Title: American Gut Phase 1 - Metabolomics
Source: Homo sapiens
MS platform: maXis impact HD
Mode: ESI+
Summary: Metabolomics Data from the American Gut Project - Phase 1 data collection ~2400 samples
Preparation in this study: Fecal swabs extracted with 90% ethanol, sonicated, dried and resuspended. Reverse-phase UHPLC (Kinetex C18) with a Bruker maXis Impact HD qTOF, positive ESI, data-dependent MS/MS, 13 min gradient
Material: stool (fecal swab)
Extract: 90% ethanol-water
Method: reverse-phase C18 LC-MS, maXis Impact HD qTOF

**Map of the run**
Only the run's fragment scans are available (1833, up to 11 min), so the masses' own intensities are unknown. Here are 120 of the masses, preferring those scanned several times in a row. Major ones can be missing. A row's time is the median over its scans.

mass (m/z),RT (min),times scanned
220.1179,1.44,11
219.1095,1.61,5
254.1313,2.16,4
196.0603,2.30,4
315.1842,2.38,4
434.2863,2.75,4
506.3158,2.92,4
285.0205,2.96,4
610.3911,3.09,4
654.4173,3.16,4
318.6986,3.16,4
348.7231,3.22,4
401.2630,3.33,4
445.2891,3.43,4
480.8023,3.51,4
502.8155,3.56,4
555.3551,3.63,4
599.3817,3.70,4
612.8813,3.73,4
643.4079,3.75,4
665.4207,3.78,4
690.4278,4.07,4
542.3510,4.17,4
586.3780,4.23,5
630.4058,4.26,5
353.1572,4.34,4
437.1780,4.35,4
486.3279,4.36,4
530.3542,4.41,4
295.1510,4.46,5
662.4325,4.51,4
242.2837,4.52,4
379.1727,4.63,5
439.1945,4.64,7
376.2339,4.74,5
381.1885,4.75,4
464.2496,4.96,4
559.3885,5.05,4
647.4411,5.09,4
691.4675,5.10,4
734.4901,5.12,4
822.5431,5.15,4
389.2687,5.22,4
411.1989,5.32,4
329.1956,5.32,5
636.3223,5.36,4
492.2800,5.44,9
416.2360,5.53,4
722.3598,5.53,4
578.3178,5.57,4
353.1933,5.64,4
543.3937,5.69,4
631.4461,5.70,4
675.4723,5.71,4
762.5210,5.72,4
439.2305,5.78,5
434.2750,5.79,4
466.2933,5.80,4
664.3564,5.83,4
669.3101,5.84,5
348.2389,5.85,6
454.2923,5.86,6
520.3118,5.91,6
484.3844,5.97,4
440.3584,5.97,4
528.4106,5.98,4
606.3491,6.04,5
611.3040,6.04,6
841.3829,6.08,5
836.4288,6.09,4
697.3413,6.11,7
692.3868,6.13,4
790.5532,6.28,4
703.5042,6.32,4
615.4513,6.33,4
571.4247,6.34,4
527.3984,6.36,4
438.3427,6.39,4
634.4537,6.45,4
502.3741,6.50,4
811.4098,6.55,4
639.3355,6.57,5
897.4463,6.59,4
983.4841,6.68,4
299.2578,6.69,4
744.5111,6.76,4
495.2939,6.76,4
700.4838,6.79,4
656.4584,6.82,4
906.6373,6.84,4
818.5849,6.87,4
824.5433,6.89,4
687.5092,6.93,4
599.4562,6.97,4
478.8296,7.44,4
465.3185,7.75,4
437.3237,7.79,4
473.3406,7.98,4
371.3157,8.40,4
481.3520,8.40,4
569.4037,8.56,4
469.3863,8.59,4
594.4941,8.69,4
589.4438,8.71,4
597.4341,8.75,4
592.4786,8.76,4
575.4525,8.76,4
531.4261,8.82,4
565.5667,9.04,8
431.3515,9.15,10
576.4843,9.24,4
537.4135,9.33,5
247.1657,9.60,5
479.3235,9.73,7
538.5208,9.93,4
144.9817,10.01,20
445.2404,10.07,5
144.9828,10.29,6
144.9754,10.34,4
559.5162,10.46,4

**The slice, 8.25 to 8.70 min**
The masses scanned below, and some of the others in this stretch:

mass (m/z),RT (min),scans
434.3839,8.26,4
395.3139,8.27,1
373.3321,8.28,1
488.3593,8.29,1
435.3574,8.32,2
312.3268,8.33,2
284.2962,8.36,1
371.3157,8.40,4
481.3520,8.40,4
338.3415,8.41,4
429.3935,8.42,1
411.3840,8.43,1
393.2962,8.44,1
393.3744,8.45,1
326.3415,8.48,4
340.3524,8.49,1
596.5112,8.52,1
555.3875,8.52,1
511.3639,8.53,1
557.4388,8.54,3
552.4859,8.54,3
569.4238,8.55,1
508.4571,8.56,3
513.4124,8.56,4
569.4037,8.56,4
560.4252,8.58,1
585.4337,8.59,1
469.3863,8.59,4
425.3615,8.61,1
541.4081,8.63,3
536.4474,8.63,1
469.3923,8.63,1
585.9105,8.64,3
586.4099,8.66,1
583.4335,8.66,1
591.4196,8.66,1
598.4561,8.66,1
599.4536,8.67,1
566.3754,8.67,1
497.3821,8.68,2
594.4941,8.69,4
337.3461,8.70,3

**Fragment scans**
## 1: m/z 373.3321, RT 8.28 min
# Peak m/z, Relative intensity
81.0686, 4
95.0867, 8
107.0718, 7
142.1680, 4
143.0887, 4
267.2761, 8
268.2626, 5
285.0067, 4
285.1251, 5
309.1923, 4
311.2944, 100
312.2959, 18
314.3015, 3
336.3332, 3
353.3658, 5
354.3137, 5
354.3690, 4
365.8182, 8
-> Ion C22H45O4+, likely [M+H]+ of C22H44O4; structure open. Confidence 0.72.
Candidates for C22H44O4 [M+H]+, with the chance of each: 2-(2-hydroxyethoxy)ethyl octadecanoate, CCCCCCCCCCCCCCCCCC(=O)OCCOCCO, p=0.42; 2-(2-hydroxyethoxy)ethyl 16-methylheptadecanoate, CC(C)CCCCCCCCCCCCCCC(=O)OCCOCCO, p=0.11; 2-(2-hydroxyethoxy)ethyl 2-octyldecanoate, CCCCCCCCC(CCCCCCCC)C(=O)OCCOCCO, p=0.05; something else, p=0.42
Fragment ions: 311.2944 = C20H39O2+ (loss of C2H6O2)

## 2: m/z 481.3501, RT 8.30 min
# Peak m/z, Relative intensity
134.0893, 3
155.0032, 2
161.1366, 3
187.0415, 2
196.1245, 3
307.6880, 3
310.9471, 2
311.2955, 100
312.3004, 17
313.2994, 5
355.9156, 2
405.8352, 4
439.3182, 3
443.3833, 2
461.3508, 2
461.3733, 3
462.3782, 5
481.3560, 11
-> Best ion formula, uncertain: C26H50NaO6+. This ion alone may not settle the call. Confidence 0.56.
Fragment ions: 311.2955 = C20H39O2+ (loss of C6H11NaO4)

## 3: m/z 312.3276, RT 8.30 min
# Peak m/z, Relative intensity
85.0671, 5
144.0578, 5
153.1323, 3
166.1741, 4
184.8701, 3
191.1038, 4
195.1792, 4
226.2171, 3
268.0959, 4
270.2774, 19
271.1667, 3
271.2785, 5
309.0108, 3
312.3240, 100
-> Best ion formula, uncertain: C20H42NO+. A better scan would help confirm this.

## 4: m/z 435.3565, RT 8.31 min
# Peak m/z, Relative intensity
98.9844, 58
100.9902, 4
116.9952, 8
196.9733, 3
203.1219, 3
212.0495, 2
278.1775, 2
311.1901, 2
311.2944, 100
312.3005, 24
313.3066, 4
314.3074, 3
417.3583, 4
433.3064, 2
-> Ion formula C24H52O4P+; adduct and structure open.

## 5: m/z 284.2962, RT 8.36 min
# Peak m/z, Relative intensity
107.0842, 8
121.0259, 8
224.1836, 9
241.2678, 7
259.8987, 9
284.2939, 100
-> Best ion formula, uncertain: C18H38NO+. A better scan would help confirm this.

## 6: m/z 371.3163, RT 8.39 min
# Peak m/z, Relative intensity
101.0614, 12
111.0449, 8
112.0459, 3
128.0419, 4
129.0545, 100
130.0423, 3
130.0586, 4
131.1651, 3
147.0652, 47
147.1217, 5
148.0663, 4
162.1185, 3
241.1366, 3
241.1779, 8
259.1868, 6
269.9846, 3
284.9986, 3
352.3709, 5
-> Ion formula C22H43O4+; adduct and structure open. A better scan would help confirm this. Confidence 0.94.
Fragment ions: 241.1779 = C14H25O3+ (loss of C8H18O); 147.0652 = C6H11O4+; 129.0545 = C6H9O3+

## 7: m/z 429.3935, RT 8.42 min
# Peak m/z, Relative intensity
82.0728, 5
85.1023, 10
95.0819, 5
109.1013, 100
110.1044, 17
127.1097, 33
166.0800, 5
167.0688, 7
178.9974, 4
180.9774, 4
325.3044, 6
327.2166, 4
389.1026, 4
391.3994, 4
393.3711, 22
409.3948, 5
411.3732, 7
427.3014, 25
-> Best ion formula, uncertain: C26H53O4+. A better scan would help confirm this. Confidence 0.81.
Fragment ions: 393.3711 = C26H49O2+ (loss of 2 H2O); 109.1013 = C8H13+

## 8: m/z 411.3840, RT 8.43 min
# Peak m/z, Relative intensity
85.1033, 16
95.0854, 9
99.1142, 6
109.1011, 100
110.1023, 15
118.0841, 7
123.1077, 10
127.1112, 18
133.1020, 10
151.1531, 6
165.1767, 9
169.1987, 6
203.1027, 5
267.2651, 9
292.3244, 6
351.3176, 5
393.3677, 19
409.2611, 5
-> Ion formula C26H51O3+; adduct and structure open. A better scan would help confirm this. Confidence 0.91.
Candidates for C26H50O3 [M+H]+, with the chance of each: 4-(oxolan-2-yl)butan-2-yl octadecanoate, CCCCCCCCCCCCCCCCCC(=O)OC(C)CCC1CCCO1, p=0.07; 6-(oxiran-2-yl)hexyl octadecanoate, CCCCCCCCCCCCCCCCCC(=O)OCCCCCCC1CO1, p=0.05; something else, p=0.88
Fragment ions: 127.1112 = C8H15O+; 109.1011 = C8H13+; 95.0854 = C7H11+

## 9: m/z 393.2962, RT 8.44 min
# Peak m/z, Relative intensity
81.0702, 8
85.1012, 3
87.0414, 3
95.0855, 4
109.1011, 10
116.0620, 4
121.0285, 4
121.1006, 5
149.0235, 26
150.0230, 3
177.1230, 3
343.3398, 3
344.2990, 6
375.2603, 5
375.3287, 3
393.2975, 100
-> Best ion formula, uncertain: C22H42NaO4+. A better scan would help confirm this.

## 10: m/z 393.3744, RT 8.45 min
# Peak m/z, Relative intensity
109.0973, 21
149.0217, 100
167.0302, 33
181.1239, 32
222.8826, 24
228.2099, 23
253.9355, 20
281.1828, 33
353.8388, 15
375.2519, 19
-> Best ion formula, uncertain: C26H49O2+. A better scan would help confirm this.

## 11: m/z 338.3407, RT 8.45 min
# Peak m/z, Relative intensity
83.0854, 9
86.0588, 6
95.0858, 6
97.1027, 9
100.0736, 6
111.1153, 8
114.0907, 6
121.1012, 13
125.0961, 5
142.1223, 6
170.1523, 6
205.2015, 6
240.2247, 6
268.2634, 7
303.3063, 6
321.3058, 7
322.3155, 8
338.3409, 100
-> Likely the lipid FA 22:1 amide (C22H43NO, [M+H]+).

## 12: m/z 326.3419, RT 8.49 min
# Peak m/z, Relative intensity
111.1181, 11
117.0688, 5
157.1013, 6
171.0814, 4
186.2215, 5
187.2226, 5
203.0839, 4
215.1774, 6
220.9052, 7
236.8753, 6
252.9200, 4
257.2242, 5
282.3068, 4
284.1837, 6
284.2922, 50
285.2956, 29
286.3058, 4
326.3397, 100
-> Ion formula C21H44NO+; adduct and structure open. A better scan would help confirm this.

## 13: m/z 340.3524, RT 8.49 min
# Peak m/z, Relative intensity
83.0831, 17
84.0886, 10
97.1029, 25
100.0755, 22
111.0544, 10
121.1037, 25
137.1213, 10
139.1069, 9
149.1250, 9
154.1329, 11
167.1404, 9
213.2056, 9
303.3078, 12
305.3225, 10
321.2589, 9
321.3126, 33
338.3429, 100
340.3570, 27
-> Small ions: 111.0544 C5H7N2O+. No formula scored well. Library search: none.

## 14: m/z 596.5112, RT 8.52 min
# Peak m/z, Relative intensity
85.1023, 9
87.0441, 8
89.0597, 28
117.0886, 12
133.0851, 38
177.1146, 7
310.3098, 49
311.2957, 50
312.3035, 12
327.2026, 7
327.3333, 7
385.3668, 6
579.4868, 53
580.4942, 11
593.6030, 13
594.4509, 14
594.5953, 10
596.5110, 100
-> Best ion formula, uncertain: C32H70NO8+. A better scan would help confirm this. Confidence 0.71.
Fragment ions: 596.5110 = C32H70NO8+ (precursor); 311.2957 = C20H39O2+; 310.3098 = C20H40NO+; 87.0441 = C4H7O2+

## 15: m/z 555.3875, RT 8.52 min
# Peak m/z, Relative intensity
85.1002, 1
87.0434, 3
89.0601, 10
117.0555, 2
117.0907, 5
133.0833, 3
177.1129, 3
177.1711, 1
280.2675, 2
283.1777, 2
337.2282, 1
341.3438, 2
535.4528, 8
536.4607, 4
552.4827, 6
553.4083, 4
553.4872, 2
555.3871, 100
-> Small ions: 89.0601 C4H9O2+, 87.0434 C4H7O2+, 85.1002 C6H13+. Possible markers: 89.0601 (polyethylene glycol unit). No formula scored well. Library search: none.

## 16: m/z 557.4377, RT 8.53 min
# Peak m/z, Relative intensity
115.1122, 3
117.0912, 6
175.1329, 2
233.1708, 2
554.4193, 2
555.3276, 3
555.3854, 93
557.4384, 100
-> Best ion formula, uncertain: C30H62NaO7+. This ion alone may not settle the call.

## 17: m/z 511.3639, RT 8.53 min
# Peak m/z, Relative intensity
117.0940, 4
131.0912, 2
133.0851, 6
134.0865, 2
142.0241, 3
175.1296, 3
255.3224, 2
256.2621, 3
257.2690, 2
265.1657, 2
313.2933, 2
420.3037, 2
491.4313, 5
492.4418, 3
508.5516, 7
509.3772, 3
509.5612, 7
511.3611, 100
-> No formula scored well. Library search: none.

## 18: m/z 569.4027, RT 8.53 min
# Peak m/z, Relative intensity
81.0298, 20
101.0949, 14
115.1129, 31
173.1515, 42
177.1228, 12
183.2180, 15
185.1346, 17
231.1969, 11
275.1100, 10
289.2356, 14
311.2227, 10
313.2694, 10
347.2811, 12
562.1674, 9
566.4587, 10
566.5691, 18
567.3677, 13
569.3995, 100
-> Best ion formula, uncertain: C30H58NaO8+. A better scan would help confirm this.

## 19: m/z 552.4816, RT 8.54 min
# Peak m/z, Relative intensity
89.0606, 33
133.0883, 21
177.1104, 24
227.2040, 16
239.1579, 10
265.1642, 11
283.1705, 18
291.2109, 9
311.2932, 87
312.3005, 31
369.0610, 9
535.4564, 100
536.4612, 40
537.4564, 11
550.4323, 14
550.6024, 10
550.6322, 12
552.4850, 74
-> Ion formula C30H66NO7+; adduct and structure open.

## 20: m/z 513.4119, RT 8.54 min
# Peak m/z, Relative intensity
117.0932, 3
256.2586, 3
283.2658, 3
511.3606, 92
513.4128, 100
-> Best ion formula, uncertain: C28H58NaO6+. This ion alone may not settle the call.

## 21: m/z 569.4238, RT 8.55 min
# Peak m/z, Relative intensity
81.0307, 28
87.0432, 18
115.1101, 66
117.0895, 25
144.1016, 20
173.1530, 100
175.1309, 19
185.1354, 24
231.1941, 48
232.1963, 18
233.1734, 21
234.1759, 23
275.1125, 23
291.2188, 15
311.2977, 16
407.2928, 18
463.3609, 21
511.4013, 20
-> Small ions: 87.0432 C4H7O2+. No formula scored well. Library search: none.

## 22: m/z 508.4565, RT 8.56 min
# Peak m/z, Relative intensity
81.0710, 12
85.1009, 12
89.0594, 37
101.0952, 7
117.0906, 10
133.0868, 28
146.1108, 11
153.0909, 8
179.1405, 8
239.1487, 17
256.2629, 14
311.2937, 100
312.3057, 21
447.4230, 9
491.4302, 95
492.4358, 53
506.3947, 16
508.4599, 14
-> Ion formula C28H62NO6+; adduct and structure open. A better scan would help confirm this.

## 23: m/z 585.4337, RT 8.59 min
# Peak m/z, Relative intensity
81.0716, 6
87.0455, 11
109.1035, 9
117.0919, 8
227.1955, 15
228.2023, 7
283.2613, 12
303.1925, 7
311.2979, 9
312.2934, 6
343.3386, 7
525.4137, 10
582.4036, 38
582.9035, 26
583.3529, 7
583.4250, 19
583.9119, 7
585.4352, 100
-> Best ion formula, uncertain: C31H62NaO8+. A better scan would help confirm this.

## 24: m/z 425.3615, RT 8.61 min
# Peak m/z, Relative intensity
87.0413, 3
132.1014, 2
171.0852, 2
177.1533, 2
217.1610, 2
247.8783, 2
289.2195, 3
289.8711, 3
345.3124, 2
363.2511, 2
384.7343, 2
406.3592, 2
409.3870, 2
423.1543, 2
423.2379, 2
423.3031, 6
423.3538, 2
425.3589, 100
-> Best ion formula, uncertain: C26H49O4+. A better scan would help confirm this.

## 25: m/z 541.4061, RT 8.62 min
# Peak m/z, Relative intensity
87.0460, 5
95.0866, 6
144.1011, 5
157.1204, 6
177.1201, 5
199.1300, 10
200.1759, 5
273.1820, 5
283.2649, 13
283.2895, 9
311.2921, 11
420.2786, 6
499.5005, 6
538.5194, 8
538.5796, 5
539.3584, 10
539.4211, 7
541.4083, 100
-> Best ion formula, uncertain: C29H58NaO7+. This ion alone may not settle the call.

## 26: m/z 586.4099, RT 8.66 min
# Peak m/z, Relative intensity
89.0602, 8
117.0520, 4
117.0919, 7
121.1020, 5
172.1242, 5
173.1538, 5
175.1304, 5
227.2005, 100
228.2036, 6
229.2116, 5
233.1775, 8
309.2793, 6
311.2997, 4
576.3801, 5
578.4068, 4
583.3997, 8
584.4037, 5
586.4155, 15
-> Small ions: 173.1538 C10H21O2+, 89.0602 C4H9O2+. Candidate ion formulas, none certain: C35H56NO6+ 0.32. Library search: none.

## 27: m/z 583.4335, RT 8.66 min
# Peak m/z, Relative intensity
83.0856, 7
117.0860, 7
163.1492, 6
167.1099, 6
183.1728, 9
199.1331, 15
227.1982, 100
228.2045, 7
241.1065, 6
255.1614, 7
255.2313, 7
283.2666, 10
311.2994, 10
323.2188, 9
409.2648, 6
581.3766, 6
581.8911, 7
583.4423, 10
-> Best ion formula, uncertain: C32H64KO6+. A better scan would help confirm this. Much of the strong signal is not assigned to this ion.

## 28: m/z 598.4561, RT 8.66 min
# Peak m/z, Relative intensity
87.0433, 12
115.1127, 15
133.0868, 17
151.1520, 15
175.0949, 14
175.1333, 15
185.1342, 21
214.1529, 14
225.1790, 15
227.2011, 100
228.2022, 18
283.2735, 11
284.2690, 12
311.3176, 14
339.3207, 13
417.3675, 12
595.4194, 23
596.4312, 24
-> Best ion formula, uncertain: C30H64NO10+. A better scan would help confirm this.

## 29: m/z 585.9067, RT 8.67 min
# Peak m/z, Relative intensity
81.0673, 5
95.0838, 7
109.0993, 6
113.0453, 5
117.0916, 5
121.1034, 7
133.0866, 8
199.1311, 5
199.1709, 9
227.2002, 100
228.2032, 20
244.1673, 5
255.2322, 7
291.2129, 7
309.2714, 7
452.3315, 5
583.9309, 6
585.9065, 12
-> Small ions: 117.0916 C6H13O2+. No formula scored well. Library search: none.

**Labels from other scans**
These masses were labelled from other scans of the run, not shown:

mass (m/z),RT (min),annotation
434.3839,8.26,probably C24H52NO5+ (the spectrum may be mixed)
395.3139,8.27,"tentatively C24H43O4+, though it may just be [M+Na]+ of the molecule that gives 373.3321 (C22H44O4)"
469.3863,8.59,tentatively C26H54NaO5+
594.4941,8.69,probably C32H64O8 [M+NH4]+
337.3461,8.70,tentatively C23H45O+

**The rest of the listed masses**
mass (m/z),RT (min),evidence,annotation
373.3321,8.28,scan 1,probably C22H44O4 [M+H]+
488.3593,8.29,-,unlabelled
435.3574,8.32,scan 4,probably C24H52O4P+
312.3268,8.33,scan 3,tentatively C20H42NO+
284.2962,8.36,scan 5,tentatively C18H38NO+
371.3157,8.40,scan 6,probably C22H43O4+
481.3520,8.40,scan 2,tentatively C26H50NaO6+
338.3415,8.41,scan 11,"likely FA 22:1 amide, C22H43NO [M+H]+, usually a lab contaminant"
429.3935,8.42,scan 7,tentatively C26H53O4+
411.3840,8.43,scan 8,probably C26H51O3+
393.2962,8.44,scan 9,tentatively C22H42NaO4+
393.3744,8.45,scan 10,tentatively C26H49O2+
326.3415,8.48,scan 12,probably C21H44NO+
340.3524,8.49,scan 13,unlabelled
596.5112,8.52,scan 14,tentatively C32H70NO8+
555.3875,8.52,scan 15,unlabelled
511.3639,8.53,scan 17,unlabelled
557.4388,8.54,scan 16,tentatively C30H62NaO7+
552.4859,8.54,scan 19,probably C30H66NO7+
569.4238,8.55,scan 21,unlabelled
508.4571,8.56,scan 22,probably C28H62NO6+
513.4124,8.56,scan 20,tentatively C28H58NaO6+
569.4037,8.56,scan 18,tentatively C30H58NaO8+
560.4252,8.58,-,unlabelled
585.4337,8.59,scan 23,tentatively C31H62NaO8+
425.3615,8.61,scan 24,tentatively C26H49O4+
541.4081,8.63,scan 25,tentatively C29H58NaO7+
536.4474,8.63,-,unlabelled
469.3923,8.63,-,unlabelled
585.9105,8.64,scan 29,unlabelled
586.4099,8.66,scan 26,unlabelled
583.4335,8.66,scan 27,tentatively C32H64KO6+ (the spectrum may be mixed)
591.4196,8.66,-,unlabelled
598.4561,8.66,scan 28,tentatively C30H64NO10+
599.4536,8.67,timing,probably [M+Na]+ of the molecule that gives 594.4941 (C32H64O8)
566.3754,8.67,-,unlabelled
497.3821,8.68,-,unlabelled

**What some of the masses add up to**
- At 8.69 min, 2 masses probably come from one molecule, C32H64O8: 594.4941 [M+NH4]+ and 599.4536 [M+Na]+.